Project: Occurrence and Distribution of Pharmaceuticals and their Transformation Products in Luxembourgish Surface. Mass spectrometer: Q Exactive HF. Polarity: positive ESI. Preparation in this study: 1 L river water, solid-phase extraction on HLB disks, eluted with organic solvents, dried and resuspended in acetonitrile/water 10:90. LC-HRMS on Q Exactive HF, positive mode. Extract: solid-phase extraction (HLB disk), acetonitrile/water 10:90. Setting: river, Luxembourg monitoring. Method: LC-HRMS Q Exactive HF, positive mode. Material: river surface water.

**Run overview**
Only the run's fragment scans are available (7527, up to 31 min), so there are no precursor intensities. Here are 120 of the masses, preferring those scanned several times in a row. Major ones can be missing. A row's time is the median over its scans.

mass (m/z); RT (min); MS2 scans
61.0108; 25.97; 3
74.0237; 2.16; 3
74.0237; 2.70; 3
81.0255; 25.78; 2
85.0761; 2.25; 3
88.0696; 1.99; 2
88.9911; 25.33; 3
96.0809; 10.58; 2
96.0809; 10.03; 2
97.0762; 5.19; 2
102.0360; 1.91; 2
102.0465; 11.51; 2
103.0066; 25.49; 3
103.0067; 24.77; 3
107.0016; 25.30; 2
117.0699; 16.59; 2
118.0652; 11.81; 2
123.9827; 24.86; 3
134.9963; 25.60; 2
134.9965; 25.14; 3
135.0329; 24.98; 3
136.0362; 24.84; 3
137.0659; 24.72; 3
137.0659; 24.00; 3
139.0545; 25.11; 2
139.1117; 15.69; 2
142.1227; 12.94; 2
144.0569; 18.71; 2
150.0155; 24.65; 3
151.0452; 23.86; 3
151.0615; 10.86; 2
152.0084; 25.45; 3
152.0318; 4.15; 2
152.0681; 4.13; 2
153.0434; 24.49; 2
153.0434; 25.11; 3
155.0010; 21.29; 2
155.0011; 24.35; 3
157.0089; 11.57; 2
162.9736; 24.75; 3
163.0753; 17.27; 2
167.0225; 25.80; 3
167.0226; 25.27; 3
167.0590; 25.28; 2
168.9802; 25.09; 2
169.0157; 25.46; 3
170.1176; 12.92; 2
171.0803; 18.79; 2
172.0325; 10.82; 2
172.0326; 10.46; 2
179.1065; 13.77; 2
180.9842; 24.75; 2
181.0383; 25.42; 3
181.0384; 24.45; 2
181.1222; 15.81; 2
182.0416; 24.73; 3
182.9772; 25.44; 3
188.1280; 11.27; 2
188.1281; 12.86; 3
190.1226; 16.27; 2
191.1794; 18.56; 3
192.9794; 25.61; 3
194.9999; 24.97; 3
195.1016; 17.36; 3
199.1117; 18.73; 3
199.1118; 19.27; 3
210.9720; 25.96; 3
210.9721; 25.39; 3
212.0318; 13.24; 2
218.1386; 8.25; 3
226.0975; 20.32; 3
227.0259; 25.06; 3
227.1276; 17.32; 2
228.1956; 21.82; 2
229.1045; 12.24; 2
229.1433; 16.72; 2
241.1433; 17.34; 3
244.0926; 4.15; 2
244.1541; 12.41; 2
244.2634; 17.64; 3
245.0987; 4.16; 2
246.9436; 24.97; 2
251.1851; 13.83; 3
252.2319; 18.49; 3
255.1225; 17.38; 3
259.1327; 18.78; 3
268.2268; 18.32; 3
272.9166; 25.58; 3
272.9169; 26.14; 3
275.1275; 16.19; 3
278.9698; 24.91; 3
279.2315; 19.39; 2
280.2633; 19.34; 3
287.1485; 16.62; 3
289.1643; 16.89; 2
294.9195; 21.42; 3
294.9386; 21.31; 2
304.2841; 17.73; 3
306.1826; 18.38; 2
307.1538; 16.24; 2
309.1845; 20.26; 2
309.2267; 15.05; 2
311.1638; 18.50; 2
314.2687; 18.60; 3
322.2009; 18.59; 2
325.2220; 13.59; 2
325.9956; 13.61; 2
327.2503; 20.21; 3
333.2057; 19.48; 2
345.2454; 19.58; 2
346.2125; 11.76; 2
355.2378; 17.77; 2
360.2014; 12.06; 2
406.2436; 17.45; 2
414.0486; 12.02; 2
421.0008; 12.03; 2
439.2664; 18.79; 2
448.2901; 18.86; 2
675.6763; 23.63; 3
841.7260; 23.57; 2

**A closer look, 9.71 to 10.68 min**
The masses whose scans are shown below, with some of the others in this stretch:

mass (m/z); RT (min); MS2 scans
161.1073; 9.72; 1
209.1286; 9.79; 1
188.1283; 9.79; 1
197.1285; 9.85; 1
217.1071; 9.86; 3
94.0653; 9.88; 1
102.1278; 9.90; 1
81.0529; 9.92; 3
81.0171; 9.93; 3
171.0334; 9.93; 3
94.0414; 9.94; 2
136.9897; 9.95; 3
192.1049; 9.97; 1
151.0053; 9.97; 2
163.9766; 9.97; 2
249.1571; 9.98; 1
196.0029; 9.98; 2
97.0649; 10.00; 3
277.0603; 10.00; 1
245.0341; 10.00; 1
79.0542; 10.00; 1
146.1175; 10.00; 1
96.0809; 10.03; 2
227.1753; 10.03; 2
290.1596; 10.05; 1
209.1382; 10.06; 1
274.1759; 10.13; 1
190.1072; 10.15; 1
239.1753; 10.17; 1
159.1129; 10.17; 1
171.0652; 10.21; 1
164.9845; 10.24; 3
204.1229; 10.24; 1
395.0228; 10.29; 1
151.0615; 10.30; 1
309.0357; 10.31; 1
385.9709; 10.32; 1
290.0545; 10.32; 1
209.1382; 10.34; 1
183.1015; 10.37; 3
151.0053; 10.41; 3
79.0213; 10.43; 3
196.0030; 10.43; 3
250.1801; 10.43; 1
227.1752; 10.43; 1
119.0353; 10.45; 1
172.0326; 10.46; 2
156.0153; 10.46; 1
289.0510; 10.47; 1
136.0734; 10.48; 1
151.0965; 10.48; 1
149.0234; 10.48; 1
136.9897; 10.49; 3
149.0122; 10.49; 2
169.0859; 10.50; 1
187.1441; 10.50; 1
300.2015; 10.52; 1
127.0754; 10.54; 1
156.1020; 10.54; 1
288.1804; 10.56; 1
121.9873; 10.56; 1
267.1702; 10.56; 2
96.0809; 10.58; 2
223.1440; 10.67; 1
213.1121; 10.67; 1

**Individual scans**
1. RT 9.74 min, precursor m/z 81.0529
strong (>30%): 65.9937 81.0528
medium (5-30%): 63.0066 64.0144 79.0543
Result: Tentative composition C5H6N+. What was isolated is the M+1 isotope of that ion.

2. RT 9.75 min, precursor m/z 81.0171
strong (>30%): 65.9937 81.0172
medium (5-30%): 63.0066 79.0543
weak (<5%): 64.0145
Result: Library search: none. No confident formula. Precursor loses H2O to 63.0066.

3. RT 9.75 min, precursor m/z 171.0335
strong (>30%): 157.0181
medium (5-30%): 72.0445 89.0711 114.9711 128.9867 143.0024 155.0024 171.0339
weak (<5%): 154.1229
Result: Probably not a sample metabolite as such: calcium adduct ion, CaC7H10NNa+. (p = 0.72)

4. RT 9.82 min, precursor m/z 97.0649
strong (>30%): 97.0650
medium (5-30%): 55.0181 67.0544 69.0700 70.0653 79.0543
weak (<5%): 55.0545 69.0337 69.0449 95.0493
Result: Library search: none. No confident formula. Precursor loses H2O to 79.0543, CO to 69.0700, CH2O to 67.0544, C3H6 to 55.0181. Low-mass fragments fit 95.0493 C6H7O+, 79.0543 C6H7+, 69.0700 C5H9+, 69.0449 C3H5N2+, 69.0337 C4H5O+, 67.0544 C5H7+, 55.0545 C4H7+, 55.0181 C3H3O+.

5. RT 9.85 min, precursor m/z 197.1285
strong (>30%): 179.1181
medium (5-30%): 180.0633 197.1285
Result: C10H17N2O2+; most likely C10H16N2O2 as [M+H]+. No structure assigned. (p = 0.91).
Annotated peaks:
179.1181 C10H15N2O+
197.1285 C10H17N2O2+ precursor
Possible structures (probability):
0.07 Dethiobiotin, CC1NC(=O)NC1CCCCCC(=O)O as [M+H-H2O]+
0.04 3-(2-oxopyrrolidin-1-yl)azepan-2-one, O=C1NCCCCC1N1CCCC1=O as [M+H]+
0.89 other

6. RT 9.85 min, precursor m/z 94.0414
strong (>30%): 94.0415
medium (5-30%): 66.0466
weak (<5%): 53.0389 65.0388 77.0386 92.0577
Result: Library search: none. No confident formula. Precursor loses CO to 66.0466. Low-mass fragments fit 77.0386 C6H5+, 65.0388 C5H5+, 53.0389 C4H5+.

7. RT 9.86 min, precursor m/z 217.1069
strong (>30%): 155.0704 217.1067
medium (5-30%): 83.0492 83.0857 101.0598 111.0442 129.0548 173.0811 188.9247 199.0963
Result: [M+H]+ of C10H16O5; a weak lead is Lactone G (AA-DEG), O=C1CCCCC(=O)OCCOCCO1 or something close to it. (p = 0.60).
Annotated peaks:
83.0492 C5H7O+
83.0857 C6H11+
101.0598 C5H9O2+
111.0442 C6H7O2+
129.0548 C6H9O3+
155.0704 C8H11O3+
173.0811 C8H13O4+
199.0963 C10H15O4+
217.1067 C10H17O5+ precursor
Possible structures for C10H16O5 [M+H]+ (probability):
0.46 Lactone G (AA-DEG), O=C1CCCCC(=O)OCCOCCO1
0.54 other

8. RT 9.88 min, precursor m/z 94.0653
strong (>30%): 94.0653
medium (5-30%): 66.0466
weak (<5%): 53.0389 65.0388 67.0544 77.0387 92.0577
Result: Ion formula C6H8N+; adduct and structure open. (p = 1.00). Likely class: Benzene and substituted derivatives.
Annotated peaks:
53.0389 C4H5+
65.0388 C5H5+
67.0544 C5H7+
77.0387 C6H5+
94.0653 C6H8N+ precursor

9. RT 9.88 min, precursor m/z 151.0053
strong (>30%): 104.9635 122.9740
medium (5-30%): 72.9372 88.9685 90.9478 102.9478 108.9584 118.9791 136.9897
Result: Likely inorganic or metal-containing ion. (p = 0.80)

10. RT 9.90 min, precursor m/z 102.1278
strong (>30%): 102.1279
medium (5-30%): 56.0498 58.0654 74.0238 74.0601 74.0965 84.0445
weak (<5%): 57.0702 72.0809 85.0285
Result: C6H16N+; most likely C6H15N as [M+H]+. No structure assigned.

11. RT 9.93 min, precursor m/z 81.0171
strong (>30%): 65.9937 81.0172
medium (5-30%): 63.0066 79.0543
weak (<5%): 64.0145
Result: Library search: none. No confident formula. Precursor loses H2O to 63.0066.

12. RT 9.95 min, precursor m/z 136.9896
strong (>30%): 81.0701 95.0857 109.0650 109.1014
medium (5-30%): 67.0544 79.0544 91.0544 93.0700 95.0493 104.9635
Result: Probably not a sample metabolite as such: iron adduct ion, FeC2H9O3+. This scan alone may not settle the call. (p = 0.95)

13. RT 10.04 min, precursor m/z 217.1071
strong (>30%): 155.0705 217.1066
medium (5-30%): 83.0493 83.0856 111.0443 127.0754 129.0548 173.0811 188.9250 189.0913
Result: [M+H]+ of C10H16O5; a weak lead is Lactone G (AA-DEG), O=C1CCCCC(=O)OCCOCCO1 or something close to it. (p = 0.60).
Annotated peaks:
83.0493 C5H7O+
83.0856 C6H11+
111.0443 C6H7O2+
127.0754 C7H11O2+
129.0548 C6H9O3+
155.0705 C8H11O3+
173.0811 C8H13O4+
217.1066 C10H17O5+ precursor
Possible structures for C10H16O5 [M+H]+ (probability):
0.46 Lactone G (AA-DEG), O=C1CCCCC(=O)OCCOCCO1
0.54 other

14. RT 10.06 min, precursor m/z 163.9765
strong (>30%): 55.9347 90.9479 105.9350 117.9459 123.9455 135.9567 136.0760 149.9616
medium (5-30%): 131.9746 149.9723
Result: Likely inorganic or metal-containing ion. (p = 0.80)

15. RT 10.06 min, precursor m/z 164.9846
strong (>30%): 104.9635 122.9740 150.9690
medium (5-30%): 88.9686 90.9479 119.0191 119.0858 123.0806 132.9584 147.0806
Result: Probably not a sample metabolite as such: iron adduct ion, FeC3H9O4+. (p = 0.97)

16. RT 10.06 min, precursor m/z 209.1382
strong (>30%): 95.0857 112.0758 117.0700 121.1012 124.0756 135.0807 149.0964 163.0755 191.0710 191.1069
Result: Tentative composition C9H21O5+. This scan alone may not settle the call.

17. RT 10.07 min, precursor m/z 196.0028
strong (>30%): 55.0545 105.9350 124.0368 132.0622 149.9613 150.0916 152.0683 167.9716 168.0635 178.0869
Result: Probably not a sample metabolite as such: iron adduct ion, FeC4H12O5+. This scan alone may not settle the call. (p = 0.95)

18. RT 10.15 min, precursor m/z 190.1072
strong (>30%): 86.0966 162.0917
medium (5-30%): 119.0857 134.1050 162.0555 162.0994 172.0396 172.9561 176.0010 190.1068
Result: Tentative composition C8H16NO4+.

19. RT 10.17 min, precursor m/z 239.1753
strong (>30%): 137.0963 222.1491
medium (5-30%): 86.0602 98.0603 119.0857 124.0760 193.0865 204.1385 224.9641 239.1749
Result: C13H23N2O2+; most likely C13H19NO2 as [M+NH4]+. No structure assigned. (p = 0.71).
Annotated peaks:
86.0602 C4H8NO+
98.0603 C5H8NO+
119.0857 C9H11+
124.0760 C7H10NO+
137.0963 C9H13O+
204.1385 C13H18NO+
222.1491 C13H20NO2+
239.1749 C13H23N2O2+ precursor

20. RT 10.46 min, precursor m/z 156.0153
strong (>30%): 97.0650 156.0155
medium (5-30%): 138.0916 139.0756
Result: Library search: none. No confident formula.

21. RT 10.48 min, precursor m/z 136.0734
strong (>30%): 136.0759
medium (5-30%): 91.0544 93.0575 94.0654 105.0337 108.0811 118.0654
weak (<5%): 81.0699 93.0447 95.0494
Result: Ion formula C8H10NO+; adduct and structure open. (p = 0.92).
Annotated peaks:
81.0699 C6H9+
91.0544 C7H7+
93.0575 C6H7N+•
94.0654 C6H8N+
95.0494 C6H7O+
105.0337 C7H5O+
108.0811 C7H10N+
118.0654 C8H8N+
136.0759 C8H10NO+ precursor

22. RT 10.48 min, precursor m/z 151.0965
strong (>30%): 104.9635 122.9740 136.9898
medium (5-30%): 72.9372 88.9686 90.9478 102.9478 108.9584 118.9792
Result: C6H15O4+; most likely C6H14O4 as [M+H]+. No structure assigned. Some main peaks are unassigned, so the spectrum may be mixed.

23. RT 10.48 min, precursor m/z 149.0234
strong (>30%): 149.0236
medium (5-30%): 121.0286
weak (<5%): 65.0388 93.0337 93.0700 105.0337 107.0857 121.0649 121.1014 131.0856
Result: Ion formula C8H5O3+; adduct and structure open. This scan alone may not settle the call. (p = 0.98).
Annotated peaks:
65.0388 C5H5+
93.0337 C6H5O+
105.0337 C7H5O+
121.0286 C7H5O2+
149.0236 C8H5O3+ precursor

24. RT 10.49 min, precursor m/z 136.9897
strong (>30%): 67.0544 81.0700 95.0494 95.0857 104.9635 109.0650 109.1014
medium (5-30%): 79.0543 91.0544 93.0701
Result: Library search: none. No confident formula. Precursor loses CH4O to 104.9635.

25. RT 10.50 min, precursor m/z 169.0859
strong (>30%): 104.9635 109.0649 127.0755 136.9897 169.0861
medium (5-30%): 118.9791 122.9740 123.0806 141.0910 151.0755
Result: C9H13O3+; most likely C9H12O3 as [M+H]+. No structure assigned. (p = 0.75).
Annotated peaks:
109.0649 C7H9O+
123.0806 C8H11O+
127.0755 C7H11O2+
141.0910 C8H13O2+
151.0755 C9H11O2+
169.0861 C9H13O3+ precursor
Possible structures for C9H12O3 [M+H]+ (probability):
0.10 Epoxyoxophorone, CC1(C)CC(=O)C2OC2(C)C1=O
0.90 other

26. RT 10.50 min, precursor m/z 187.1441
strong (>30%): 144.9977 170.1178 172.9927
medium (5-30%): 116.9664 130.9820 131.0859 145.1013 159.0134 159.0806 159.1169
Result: C9H19N2O2+; most likely C9H18N2O2 as [M+H]+. No structure assigned. Some main peaks are unassigned, so the spectrum may be mixed.

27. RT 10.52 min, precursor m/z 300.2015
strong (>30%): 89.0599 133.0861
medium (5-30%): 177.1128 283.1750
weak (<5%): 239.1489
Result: Likely Hexaethylene glycol, OCCOCCOCCOCCOCCOCCO (C12H26O7, [M+NH4]+). (p = 0.80).
Annotated peaks:
89.0599 C4H9O2+
133.0861 C6H13O3+
239.1489 C10H23O6+
283.1750 C12H27O7+
Possible structures for C12H26O7 [M+NH4]+ (probability):
0.80 Hexaethylene glycol, OCCOCCOCCOCCOCCOCCO
0.20 other

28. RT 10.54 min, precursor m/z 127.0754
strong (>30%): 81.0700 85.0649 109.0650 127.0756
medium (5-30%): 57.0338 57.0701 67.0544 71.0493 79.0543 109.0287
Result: Ion formula C7H11O2+; adduct and structure open. (p = 1.00).
Annotated peaks:
57.0338 C3H5O+
57.0701 C4H9+
67.0544 C5H7+
71.0493 C4H7O+
79.0543 C6H7+
81.0700 C6H9+
85.0649 C5H9O+
109.0650 C7H9O+
127.0756 C7H11O2+ precursor

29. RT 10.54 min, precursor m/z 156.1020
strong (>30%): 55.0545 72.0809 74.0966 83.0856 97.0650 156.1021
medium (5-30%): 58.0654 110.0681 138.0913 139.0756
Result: Likely Bemegride, CCC1(C)CC(=O)NC(=O)C1 (C8H13NO2, [M+H]+). (p = 0.77).
Annotated peaks:
55.0545 C4H7+
58.0654 C3H8N+
72.0809 C4H10N+
74.0966 C4H12N+
83.0856 C6H11+
97.0650 C6H9O+
138.0913 C8H12NO+
139.0756 C8H11O2+
156.1021 C8H14NO2+ precursor
Possible structures for C8H13NO2 [M+H]+ (probability):
0.77 Bemegride, CCC1(C)CC(=O)NC(=O)C1
0.23 other

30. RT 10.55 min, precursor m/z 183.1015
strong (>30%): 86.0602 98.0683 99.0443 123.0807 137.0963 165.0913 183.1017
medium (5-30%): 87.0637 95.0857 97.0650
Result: C10H15O3+; most likely C10H14O3 as [M+H]+. No structure assigned. (p = 0.71).
Annotated peaks:
95.0857 C7H11+
97.0650 C6H9O+
99.0443 C5H7O2+
123.0807 C8H11O+
137.0963 C9H13O+
165.0913 C10H13O2+
183.1017 C10H15O3+ precursor

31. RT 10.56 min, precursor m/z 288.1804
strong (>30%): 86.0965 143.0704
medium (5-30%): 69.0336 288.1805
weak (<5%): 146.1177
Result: C14H26NO5+; most likely C14H25NO5 as [M+H]+. No structure assigned. (p = 0.78).
Annotated peaks:
69.0336 C4H5O+
86.0965 C5H12N+
143.0704 C7H11O3+
146.1177 C7H16NO2+
288.1805 C14H26NO5+ precursor

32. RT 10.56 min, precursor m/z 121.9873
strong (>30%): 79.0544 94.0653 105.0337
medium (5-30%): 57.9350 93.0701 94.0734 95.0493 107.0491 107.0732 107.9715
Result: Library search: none. No confident formula.

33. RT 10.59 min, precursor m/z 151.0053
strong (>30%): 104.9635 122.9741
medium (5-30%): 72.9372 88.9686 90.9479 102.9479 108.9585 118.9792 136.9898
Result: Likely inorganic or metal-containing ion. (p = 0.80)

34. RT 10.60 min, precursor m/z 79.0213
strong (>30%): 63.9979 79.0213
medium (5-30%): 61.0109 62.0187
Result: Dimethyl sulfoxide, C[S+](C)[O-]; C2H6OS, [M+H]+. No standard was run. (p = 0.90).
Annotated peaks:
61.0109 C2H5S+
79.0213 C2H7OS+ precursor
Possible structures for C2H6OS [M+H]+ (probability):
0.90 Dimethyl sulfoxide, C[S+](C)[O-]
0.10 other

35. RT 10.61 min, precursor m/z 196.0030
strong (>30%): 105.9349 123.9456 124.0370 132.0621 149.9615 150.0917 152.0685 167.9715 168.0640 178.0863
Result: Probably not a sample metabolite as such: iron adduct ion, FeC4H12O5+. This scan alone may not settle the call. (p = 0.95)

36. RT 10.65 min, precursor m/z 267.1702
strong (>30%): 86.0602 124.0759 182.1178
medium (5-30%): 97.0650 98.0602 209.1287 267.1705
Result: C14H23N2O3+; most likely C14H22N2O3 as [M+H]+. No structure assigned. (p = 0.76).
Annotated peaks:
86.0602 C4H8NO+
97.0650 C6H9O+
98.0602 C5H8NO+
124.0759 C7H10NO+
182.1178 C10H16NO2+
209.1287 C11H17N2O2+
267.1705 C14H23N2O3+ precursor

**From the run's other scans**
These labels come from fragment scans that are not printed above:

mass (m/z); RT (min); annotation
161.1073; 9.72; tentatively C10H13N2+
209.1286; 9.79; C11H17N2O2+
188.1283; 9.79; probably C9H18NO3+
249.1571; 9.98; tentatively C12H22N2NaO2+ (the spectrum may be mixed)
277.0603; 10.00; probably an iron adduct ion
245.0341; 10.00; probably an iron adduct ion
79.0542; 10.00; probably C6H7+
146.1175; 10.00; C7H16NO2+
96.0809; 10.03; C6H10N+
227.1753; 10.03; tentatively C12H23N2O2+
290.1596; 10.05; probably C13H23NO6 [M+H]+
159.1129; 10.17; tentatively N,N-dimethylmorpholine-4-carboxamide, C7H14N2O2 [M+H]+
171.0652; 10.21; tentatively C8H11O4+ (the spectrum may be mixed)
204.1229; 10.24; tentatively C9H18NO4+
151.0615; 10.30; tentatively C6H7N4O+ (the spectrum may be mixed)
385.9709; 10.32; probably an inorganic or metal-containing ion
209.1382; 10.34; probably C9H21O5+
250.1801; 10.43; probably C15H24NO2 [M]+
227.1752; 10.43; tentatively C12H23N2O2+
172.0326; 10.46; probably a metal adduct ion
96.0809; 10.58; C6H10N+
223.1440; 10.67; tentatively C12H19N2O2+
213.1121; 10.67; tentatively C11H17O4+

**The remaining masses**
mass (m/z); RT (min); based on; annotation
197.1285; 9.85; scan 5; probably C10H16N2O2 [M+H]+
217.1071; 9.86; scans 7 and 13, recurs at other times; tentatively Lactone G (AA-DEG) or an isomer, C10H16O5 [M+H]+, usually a lab contaminant (perhaps background, or a peak's tail)
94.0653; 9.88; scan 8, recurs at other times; C6H8N+ (perhaps background, or a peak's tail)
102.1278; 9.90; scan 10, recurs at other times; probably C6H15N [M+H]+ (perhaps background, or a peak's tail)
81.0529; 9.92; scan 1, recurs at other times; perhaps an isotope peak of C5H6N+ (perhaps background, or a peak's tail)
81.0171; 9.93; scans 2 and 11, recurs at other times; unknown (perhaps background, or a peak's tail)
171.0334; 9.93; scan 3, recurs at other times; probably a calcium adduct ion (perhaps background, or a peak's tail)
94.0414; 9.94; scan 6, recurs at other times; unknown (perhaps background, or a peak's tail)
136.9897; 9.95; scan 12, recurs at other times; probably an iron adduct ion (perhaps background, or a peak's tail)
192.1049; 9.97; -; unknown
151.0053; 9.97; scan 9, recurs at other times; probably an inorganic or metal-containing ion (perhaps background, or a peak's tail)
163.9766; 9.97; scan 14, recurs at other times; probably an inorganic or metal-containing ion (perhaps background, or a peak's tail)
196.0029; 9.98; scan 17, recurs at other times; probably an iron adduct ion (perhaps background, or a peak's tail)
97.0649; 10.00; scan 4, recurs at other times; unknown (perhaps background, or a peak's tail)
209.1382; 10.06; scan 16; tentatively C9H21O5+
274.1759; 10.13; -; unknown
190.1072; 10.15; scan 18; tentatively C8H16NO4+
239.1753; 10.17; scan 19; probably C13H19NO2 [M+NH4]+
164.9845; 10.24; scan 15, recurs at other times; probably an iron adduct ion (perhaps background, or a peak's tail)
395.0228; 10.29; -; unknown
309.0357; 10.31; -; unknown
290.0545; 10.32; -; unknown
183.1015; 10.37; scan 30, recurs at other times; probably C10H14O3 [M+H]+ (perhaps background, or a peak's tail)
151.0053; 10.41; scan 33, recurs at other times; probably an inorganic or metal-containing ion (perhaps background, or a peak's tail)
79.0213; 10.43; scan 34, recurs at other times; Dimethyl sulfoxide, C2H6OS [M+H]+, usually a lab contaminant (perhaps background, or a peak's tail)
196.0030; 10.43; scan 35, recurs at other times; probably an iron adduct ion (perhaps background, or a peak's tail)
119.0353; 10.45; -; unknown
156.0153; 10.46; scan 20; unknown
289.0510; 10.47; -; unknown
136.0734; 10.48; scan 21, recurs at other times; C8H10NO+ (perhaps background, or a peak's tail)
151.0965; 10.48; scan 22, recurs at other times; probably C6H14O4 [M+H]+ (the spectrum may be mixed) (perhaps background, or a peak's tail)
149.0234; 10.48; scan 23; probably C8H5O3+
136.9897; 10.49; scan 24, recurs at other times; unknown (perhaps background, or a peak's tail)
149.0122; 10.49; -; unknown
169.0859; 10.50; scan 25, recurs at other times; probably C9H12O3 [M+H]+ (perhaps background, or a peak's tail)
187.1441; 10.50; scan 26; probably C9H18N2O2 [M+H]+ (the spectrum may be mixed)
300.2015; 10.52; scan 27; likely Hexaethylene glycol, C12H26O7 [M+NH4]+, usually a lab contaminant
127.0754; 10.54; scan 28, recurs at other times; C7H11O2+ (perhaps background, or a peak's tail)
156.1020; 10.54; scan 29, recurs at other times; likely Bemegride, C8H13NO2 [M+H]+ (perhaps background, or a peak's tail)
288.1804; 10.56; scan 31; probably C14H25NO5 [M+H]+
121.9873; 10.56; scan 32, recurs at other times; unknown (perhaps background, or a peak's tail)
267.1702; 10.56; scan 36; probably C14H22N2O3 [M+H]+